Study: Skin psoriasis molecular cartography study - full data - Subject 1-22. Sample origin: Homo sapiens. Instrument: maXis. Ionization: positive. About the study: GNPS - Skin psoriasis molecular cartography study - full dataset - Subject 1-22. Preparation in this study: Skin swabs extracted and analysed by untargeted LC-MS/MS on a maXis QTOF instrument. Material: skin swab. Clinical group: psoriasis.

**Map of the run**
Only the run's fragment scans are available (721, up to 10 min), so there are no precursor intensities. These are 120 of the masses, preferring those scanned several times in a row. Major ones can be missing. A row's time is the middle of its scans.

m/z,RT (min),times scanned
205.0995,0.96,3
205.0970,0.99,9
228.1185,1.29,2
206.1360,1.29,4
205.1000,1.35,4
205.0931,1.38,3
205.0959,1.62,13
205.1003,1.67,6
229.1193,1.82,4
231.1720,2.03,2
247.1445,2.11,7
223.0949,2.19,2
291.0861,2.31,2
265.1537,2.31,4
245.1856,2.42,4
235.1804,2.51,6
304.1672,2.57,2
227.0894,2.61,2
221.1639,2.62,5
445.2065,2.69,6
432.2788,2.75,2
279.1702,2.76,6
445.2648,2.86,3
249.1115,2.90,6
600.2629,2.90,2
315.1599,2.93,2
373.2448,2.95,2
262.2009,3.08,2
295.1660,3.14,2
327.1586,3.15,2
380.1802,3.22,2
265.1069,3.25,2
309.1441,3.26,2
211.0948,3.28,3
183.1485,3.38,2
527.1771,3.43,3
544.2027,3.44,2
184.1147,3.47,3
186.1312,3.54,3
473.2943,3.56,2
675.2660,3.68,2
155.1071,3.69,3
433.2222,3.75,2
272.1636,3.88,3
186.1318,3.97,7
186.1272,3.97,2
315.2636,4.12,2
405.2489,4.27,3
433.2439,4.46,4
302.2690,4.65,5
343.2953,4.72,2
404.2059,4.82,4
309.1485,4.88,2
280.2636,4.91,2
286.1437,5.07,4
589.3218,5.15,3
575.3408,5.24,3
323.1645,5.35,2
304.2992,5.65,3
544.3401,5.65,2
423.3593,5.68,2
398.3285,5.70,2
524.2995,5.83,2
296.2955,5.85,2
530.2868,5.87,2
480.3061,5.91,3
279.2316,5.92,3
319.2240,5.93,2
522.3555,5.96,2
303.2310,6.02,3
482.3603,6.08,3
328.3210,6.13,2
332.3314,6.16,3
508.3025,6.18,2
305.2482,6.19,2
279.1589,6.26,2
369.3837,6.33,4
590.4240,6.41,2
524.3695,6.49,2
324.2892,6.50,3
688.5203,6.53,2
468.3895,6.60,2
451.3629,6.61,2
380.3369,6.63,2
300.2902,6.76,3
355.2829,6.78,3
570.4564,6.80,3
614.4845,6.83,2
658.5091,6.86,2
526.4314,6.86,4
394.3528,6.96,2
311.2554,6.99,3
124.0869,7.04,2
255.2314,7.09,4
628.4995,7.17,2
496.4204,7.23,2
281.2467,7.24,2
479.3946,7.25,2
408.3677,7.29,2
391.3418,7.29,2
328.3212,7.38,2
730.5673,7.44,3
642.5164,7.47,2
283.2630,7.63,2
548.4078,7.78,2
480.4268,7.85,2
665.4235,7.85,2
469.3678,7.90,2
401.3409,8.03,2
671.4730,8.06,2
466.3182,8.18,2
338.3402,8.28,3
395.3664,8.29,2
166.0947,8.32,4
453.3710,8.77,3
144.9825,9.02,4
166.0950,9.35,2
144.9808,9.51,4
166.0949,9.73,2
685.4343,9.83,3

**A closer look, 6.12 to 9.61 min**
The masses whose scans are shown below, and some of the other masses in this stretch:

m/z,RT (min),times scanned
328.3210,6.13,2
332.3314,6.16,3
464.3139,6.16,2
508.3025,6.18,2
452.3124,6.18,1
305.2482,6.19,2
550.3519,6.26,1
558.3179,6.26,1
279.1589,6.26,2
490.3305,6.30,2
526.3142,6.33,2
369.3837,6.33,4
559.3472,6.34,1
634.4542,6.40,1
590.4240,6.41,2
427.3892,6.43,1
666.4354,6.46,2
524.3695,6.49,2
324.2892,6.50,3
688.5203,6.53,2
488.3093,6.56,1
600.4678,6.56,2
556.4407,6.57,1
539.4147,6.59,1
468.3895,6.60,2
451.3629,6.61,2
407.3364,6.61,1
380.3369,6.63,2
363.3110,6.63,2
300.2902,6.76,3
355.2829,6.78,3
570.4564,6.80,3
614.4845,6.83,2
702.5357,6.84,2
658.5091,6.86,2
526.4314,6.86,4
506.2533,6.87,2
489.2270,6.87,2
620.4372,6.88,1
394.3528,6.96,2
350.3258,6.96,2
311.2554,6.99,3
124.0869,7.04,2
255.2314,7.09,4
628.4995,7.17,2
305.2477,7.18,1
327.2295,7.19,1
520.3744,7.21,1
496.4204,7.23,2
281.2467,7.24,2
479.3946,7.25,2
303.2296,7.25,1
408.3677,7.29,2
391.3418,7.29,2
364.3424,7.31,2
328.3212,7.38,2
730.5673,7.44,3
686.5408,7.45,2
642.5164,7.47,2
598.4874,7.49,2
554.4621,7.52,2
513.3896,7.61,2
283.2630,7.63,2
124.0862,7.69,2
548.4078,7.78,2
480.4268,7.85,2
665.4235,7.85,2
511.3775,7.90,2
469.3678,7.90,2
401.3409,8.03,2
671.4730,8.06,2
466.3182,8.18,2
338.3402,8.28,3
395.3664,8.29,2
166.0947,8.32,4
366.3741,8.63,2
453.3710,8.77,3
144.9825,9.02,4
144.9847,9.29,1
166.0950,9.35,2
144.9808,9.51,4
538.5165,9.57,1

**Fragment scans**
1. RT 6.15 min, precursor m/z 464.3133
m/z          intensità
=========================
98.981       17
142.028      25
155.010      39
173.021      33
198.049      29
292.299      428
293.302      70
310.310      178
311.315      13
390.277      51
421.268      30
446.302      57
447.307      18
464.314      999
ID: Ion C23H47NO6P+, likely [M+H]+ of C23H46NO6P; structure open. Class: Glycerophospholipids.
Peaks:
155.010 = C3H8O5P+
173.021 = C3H10O6P+
292.299 = C20H38N+
310.310 = C20H40NO+
390.277 = C20H41NO4P+ loss of C3H6O2
421.268 = C21H42O6P+ loss of C2H5N
446.302 = C23H45NO5P+ loss of H2O
464.314 = precursor
Structure candidates for C23H46NO6P [M+H]+, most likely first:
CCCCCC=CCC=CCCCCCCCCNCCOP(=O)(O)OCC(O)CO (in silico): 0.14
something else: 0.86

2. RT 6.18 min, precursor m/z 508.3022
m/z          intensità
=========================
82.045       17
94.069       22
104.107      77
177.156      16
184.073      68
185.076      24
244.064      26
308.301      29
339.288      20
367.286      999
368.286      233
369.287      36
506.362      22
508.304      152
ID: The ion is C24H47NO8P+. Class: Glycerophospholipids.
Peaks:
104.107 = C5H14NO+
184.073 = C5H15NO4P+
367.286 = C22H39O4+
508.304 = precursor

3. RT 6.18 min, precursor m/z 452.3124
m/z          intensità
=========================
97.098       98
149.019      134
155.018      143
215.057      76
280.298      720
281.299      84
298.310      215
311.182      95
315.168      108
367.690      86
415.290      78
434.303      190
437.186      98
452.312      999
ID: Ion formula probably C22H47NO6P+.

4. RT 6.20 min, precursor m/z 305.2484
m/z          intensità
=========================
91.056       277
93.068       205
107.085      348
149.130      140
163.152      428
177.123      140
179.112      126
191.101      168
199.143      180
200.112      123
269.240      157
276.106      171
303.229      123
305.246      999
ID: Ion formula probably C20H33O2+.

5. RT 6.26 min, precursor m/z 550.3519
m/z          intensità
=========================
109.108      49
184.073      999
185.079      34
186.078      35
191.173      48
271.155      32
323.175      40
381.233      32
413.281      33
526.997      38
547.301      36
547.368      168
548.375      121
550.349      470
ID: Ion C27H53NO8P+, likely [M+H]+ of C27H52NO8P; structure open. Class: Glycerophospholipids.
Peaks:
184.073 = C5H15NO4P+
550.349 = precursor

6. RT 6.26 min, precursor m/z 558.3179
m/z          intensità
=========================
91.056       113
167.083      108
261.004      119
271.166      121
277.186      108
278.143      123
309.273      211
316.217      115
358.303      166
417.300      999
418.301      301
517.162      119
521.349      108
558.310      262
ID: Ion formula probably C28H49NO8P+. Class: Glycerophospholipids.
Peaks:
167.083 = C6H16O3P+
271.166 = C11H28O5P+
417.300 = C26H41O4+

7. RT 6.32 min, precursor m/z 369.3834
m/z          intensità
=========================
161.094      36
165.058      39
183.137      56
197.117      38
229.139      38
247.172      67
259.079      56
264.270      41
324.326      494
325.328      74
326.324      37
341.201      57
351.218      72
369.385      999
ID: Ion C23H49N2O+, likely [M+H]+ of C23H48N2O; structure open.
Peaks:
324.326 = C21H42NO+ loss of C2H7N
369.385 = precursor

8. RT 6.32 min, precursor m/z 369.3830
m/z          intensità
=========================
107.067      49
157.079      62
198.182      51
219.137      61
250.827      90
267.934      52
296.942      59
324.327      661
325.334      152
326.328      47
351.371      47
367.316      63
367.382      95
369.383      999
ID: Ion C23H49N2O+, likely [M+H]+ of C23H48N2O; structure open.
Peaks:
324.327 = C21H42NO+ loss of C2H7N
351.371 = C23H47N2+ loss of H2O
369.383 = precursor
Structure candidates for C23H48N2O [M+H]+, most likely first:
Stearamidopropyl dimethylamine, CCCCCCCCCCCCCCCCCC(=O)NCCCN(C)C: 0.32
N-[3-(dimethylamino)propyl]-16-methylheptadecanamide, CC(C)CCCCCCCCCCCCCCC(=O)NCCCN(C)C: 0.14
something else: 0.54

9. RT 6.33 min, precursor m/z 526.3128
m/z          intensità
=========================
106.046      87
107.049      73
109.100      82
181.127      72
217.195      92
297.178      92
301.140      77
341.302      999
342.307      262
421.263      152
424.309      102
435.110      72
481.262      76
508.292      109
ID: The ion is C24H49NO9P+. A better scan would help confirm this.

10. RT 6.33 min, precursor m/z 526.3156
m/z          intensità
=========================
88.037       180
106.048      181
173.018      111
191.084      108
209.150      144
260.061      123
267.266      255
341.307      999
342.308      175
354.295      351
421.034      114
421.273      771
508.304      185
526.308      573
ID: Precursor loses H2O to 508.304.

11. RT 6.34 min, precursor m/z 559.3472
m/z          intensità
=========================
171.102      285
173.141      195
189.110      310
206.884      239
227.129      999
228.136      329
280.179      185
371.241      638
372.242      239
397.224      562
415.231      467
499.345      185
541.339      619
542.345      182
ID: Ion formula probably C29H51O10+. A better scan would help confirm this.

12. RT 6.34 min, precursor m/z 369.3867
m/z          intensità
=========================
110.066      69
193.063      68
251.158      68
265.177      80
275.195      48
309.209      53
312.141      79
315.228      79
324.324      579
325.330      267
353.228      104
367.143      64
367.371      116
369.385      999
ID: The ion is C23H49N2O+. A better scan would help confirm this.

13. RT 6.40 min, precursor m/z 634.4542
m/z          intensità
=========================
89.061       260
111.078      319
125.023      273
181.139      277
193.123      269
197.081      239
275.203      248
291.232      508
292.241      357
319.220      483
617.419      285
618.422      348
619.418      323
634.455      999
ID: Ion formula probably C33H64NO10+. A better scan would help confirm this.

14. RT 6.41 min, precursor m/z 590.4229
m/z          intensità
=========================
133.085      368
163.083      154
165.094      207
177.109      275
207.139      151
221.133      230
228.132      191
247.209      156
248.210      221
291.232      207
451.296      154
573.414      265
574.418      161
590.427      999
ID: The ion is C31H60NO9+. A better scan would help confirm this.

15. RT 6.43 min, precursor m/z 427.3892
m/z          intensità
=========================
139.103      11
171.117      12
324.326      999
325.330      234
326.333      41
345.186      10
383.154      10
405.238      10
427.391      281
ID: Tentatively carboxymethyl-dimethyl-[3-(octadecanoylamino)propyl]azanium, CCCCCCCCCCCCCCCCCC(=O)NCCC[N+](C)(C)CC(=O)[O-] or a related isomer (C25H50N2O3, [M+H]+).
Peaks:
324.326 = C21H42NO+
427.391 = precursor

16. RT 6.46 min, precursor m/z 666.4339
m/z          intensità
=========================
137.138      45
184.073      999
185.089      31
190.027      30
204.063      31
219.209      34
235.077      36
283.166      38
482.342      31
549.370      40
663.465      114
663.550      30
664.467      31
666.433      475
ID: Ion C33H65NO10P+, likely [M+H]+ of C33H64NO10P; structure open. Class: Glycerophospholipids.
Peaks:
184.073 = C5H15NO4P+
549.370 = C32H54O5P+
666.433 = precursor

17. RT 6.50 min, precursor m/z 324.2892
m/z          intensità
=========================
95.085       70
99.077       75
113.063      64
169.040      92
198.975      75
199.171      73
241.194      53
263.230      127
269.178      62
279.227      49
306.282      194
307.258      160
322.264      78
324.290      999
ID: The ion is C20H38NO2+.

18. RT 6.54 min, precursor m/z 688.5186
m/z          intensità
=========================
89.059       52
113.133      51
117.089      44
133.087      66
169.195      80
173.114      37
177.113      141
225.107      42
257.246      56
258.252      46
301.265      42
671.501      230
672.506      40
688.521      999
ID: Ion formula probably C34H74NO12+.

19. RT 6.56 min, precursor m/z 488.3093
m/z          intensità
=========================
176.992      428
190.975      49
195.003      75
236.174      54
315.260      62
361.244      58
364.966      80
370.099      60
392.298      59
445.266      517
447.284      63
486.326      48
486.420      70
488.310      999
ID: Tentatively the lipid LPE O-18:1 (C23H48NO6P, [M+Na]+).
Peaks:
176.992 = C3H7NaO5P+
195.003 = C3H9NaO6P+
445.266 = C21H43NaO6P+ loss of C2H5N
488.310 = precursor

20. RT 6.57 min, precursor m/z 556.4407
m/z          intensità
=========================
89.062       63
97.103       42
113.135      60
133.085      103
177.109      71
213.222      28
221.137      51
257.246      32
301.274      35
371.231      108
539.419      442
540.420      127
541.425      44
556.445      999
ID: Tentatively Octaethylene glycol monododecyl ether, CCCCCCCCCCCCOCCOCCOCCOCCOCCOCCOCCOCCO or a related isomer (C28H58O9, [M+NH4]+).
Peaks:
133.085 = C6H13O3+
213.222 = C14H29O+
221.137 = C10H21O5+
257.246 = C16H33O2+
301.274 = C18H37O3+
539.419 = C28H59O9+ loss of NH3
556.445 = precursor

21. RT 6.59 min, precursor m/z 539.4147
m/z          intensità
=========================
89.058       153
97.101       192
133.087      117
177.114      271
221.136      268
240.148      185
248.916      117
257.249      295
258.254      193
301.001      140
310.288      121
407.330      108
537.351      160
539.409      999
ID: Comes out with scan 20, and the two masses fit one molecule, C28H58O9, as [M+NH4]+ there and [M+H]+ here. Going by this scan only: Fragments with one fitting formula: 97.101 C7H13+.

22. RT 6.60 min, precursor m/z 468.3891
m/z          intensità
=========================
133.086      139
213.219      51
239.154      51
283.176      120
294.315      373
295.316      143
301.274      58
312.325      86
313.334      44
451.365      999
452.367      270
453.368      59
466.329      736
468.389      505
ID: Ion C24H54NO7+, likely [M+NH4]+ of C24H50O7; structure open.

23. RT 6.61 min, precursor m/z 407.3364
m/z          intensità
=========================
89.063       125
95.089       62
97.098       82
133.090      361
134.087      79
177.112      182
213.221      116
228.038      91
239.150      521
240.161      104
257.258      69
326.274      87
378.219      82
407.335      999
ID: [M+H]+ of C22H46O6; probably Laureth-5, CCCCCCCCCCCCOCCOCCOCCOCCOCCO or a near isomer.

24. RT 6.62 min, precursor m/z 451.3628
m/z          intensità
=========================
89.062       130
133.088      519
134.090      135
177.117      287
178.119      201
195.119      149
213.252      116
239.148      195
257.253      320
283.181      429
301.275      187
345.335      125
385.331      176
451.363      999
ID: Elutes with scan 22, and together they fit one molecule, C24H50O7, as [M+NH4]+ there and [M+H]+ here. That would make the ion C24H51O7+.

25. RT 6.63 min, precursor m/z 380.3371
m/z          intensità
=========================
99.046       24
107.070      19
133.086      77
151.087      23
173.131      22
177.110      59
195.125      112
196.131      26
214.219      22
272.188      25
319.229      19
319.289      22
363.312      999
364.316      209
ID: [M+NH4]+ of C20H42O5; probably 3,6,9,12-Tetraoxatetracosan-1-ol, CCCCCCCCCCCCOCCOCCOCCOCCO or a near isomer. A better scan would help confirm this.
Peaks:
363.312 = C20H43O5+ loss of NH3

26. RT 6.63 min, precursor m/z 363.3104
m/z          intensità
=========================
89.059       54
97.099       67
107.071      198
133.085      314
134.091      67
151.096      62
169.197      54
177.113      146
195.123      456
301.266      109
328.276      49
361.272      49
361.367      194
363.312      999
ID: Comes out with scan 25, and the two masses fit one molecule, C20H42O5, as [M+NH4]+ there and [M+H]+ here. Tentatively 3,6,9,12-Tetraoxatetracosan-1-ol, CCCCCCCCCCCCOCCOCCOCCOCCO or a related isomer (C20H42O5, [M+H]+). Class: Organooxygen compounds.
Peaks:
107.071 = C4H11O3+
151.096 = C6H15O4+
195.123 = C8H19O5+
363.312 = precursor
Structure candidates for C20H42O5 [M+H]+, most likely first:
3,6,9,12-Tetraoxatetracosan-1-ol, CCCCCCCCCCCCOCCOCCOCCOCCO: 0.15
2-[2-[2-[2-(3-methylundecoxy)ethoxy]ethoxy]ethoxy]ethanol, CCCCCCCCC(C)CCOCCOCCOCCOCCO: 0.04
something else: 0.81

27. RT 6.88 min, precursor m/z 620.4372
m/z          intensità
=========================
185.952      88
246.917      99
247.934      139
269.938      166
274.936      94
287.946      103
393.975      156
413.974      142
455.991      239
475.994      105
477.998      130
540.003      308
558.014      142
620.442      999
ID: Not annotated.

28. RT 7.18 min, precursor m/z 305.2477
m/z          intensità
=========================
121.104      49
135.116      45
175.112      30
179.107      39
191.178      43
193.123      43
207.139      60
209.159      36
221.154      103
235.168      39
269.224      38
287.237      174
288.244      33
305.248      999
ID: Tentatively the lipid FA 20:4 (C20H32O2, [M+H]+).
Peaks:
135.116 = C10H15+
175.112 = C12H15O+
179.107 = C11H15O2+
191.178 = C14H23+
193.123 = C12H17O2+
207.139 = C13H19O2+ loss of C7H14
221.154 = C14H21O2+ loss of C6H12
235.168 = C15H23O2+ loss of C5H10
287.237 = C20H31O+ loss of H2O
288.244 = C20H32O+•
305.248 = precursor

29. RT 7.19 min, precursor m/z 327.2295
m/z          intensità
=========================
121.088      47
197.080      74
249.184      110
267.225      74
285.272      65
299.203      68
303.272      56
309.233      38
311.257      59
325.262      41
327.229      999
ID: Comes out with scan 28, and the two masses fit one molecule, C20H32O2, as [M+H]+ there and [M+Na]+ here. That would make the ion C20H32NaO2+.

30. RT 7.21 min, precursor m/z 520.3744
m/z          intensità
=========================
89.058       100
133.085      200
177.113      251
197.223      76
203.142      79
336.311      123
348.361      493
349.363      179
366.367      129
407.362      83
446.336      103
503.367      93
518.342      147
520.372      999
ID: Ion formula probably C27H55NO6P+. A better scan would help confirm this.

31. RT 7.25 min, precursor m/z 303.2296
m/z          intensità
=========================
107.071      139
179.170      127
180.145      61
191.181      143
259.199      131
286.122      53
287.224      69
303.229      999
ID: The ion is C18H32NaO2+. Another ion of the same compound would help confirm this.

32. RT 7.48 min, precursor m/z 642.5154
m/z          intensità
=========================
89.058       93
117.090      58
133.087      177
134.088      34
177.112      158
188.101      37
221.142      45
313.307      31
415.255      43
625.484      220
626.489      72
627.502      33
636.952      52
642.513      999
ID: The ion is C33H72NO10+. Class: Organooxygen compounds.
Peaks:
117.090 = C6H13O2+
133.087 = C6H13O3+
177.112 = C8H17O4+
221.142 = C13H19NO2+•
415.255 = C18H39O10+
625.484 = C33H69O10+ loss of NH3
642.513 = precursor

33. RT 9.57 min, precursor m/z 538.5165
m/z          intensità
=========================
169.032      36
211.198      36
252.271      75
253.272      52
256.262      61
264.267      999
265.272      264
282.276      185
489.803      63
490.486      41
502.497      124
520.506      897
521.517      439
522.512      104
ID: Cer 18:1;O2/16:0, C34H67NO3, [M+H]+; ceramide by its class-specific fragments.
Peaks:
256.262 = C16H34NO+
264.267 = C18H34N+
502.497 = C34H64NO+ loss of 2 H2O
520.506 = C34H66NO2+ loss of H2O

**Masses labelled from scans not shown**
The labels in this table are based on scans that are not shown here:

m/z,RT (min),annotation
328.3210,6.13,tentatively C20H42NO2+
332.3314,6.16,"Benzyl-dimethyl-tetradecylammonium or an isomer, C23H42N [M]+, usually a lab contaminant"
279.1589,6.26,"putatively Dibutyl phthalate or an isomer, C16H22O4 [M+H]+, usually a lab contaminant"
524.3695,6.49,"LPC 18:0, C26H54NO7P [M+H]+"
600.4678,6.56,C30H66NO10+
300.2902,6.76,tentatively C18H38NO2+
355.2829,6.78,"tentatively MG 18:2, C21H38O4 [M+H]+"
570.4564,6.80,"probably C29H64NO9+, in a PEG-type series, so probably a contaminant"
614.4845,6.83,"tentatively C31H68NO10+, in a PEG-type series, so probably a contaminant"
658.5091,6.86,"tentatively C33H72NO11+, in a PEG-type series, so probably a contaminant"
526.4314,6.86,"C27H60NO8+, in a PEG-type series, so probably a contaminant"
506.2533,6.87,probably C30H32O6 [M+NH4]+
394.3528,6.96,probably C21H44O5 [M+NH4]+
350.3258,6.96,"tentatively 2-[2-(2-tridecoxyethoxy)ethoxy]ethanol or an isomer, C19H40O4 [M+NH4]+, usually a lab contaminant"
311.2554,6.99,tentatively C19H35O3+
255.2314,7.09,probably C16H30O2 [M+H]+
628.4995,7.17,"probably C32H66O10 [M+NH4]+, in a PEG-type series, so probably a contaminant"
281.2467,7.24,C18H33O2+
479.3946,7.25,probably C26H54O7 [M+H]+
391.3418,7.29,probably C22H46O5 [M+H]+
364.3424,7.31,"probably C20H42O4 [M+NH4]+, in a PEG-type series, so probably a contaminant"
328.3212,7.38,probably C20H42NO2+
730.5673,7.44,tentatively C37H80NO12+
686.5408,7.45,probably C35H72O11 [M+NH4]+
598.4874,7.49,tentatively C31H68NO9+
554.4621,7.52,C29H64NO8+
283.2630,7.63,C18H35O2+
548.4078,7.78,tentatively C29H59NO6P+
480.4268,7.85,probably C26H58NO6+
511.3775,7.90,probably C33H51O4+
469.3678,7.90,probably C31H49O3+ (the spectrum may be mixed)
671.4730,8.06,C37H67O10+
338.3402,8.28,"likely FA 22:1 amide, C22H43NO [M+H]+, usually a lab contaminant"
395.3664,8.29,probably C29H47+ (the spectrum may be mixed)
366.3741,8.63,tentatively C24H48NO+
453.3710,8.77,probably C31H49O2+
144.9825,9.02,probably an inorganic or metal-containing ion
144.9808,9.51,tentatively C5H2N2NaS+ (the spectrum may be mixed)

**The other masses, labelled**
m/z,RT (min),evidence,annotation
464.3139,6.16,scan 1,probably C23H46NO6P [M+H]+
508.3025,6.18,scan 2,C24H47NO8P+
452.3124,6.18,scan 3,tentatively C22H47NO6P+
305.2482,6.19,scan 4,tentatively C20H33O2+
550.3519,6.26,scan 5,probably C27H52NO8P [M+H]+
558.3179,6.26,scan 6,tentatively C28H49NO8P+
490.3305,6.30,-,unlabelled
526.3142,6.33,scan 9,probably C24H49NO9P+
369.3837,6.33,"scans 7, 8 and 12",probably C23H48N2O [M+H]+
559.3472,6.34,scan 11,tentatively C29H51O10+
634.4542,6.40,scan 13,tentatively C33H64NO10+
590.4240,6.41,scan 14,probably C31H60NO9+
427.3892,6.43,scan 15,"tentatively carboxymethyl-dimethyl-[3-(octadecanoylamino)propyl]azanium or an isomer, C25H50N2O3 [M+H]+, usually a lab contaminant"
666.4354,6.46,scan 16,probably C33H64NO10P [M+H]+
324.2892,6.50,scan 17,probably C20H38NO2+
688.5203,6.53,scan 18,tentatively C34H74NO12+
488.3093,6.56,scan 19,"tentatively LPE O-18:1, C23H48NO6P [M+Na]+"
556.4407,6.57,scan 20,"tentatively Octaethylene glycol monododecyl ether or an isomer, C28H58O9 [M+NH4]+, usually a lab contaminant"
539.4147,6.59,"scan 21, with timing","probably [M+H]+ of the molecule that gives 556.4407 (tentatively Octaethylene glycol monododecyl ether or an isomer), usually a lab contaminant"
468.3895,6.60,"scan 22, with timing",probably [M+NH4]+ of the molecule that gives 451.3629 (C24H50O7)
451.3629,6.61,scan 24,probably C24H50O7 [M+H]+
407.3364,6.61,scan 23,"likely Laureth-5 or an isomer, C22H46O6 [M+H]+, usually a lab contaminant"
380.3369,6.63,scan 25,"likely 3,6,9,12-Tetraoxatetracosan-1-ol or an isomer, C20H42O5 [M+NH4]+, usually a lab contaminant"
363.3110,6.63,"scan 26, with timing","probably [M+H]+ of the molecule that gives 380.3369 (likely 3,6,9,12-Tetraoxatetracosan-1-ol or an isomer), usually a lab contaminant"
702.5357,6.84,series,"likely an ethoxylated polymer, one of a series with steps of C2H4O"
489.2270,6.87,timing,probably [M+H]+ of the molecule that gives 506.2533 (C30H32O6)
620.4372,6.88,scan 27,unlabelled
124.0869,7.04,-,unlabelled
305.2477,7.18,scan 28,"tentatively FA 20:4, C20H32O2 [M+H]+"
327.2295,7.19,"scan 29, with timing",probably [M+Na]+ of the molecule that gives 305.2477 (tentatively FA 20:4)
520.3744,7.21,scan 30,tentatively C27H55NO6P+
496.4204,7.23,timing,probably [M+NH4]+ of the molecule that gives 479.3946 (C26H54O7)
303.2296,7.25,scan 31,probably C18H32NaO2+
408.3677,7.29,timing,probably [M+NH4]+ of the molecule that gives 391.3418 (C22H46O5)
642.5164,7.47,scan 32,C33H72NO10+
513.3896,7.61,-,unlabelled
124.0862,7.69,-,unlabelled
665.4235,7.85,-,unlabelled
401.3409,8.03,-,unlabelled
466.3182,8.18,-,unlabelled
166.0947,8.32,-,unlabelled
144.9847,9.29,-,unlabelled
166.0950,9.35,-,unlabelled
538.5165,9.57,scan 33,"Cer 18:1;O2/16:0, C34H67NO3 [M+H]+"

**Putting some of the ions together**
- At 6.57 min, 2 masses probably come from one molecule, tentatively Octaethylene glycol monododecyl ether or an isomer (C28H58O9), usually a lab contaminant: 556.4407 [M+NH4]+ and 539.4147 [M+H]+.
- At 6.61 min, 2 masses probably come from one molecule, C24H50O7: 451.3629 [M+H]+ and 468.3895 [M+NH4]+.
- At 6.63 min, 2 masses probably come from one molecule, likely 3,6,9,12-Tetraoxatetracosan-1-ol or an isomer (C20H42O5), usually a lab contaminant: 380.3369 [M+NH4]+ and 363.3110 [M+H]+.
- At 6.87 min, 2 masses probably come from one molecule, C30H32O6: 506.2533 [M+NH4]+ and 489.2270 [M+H]+.
- At 7.18 min, 2 masses probably come from one molecule, tentatively FA 20:4 (C20H32O2): 305.2477 [M+H]+ and 327.2295 [M+Na]+.
- At 7.25 min, 2 masses probably come from one molecule, C26H54O7: 479.3946 [M+H]+ and 496.4204 [M+NH4]+.
- At 7.29 min, 2 masses probably come from one molecule, C22H46O5: 391.3418 [M+H]+ and 408.3677 [M+NH4]+.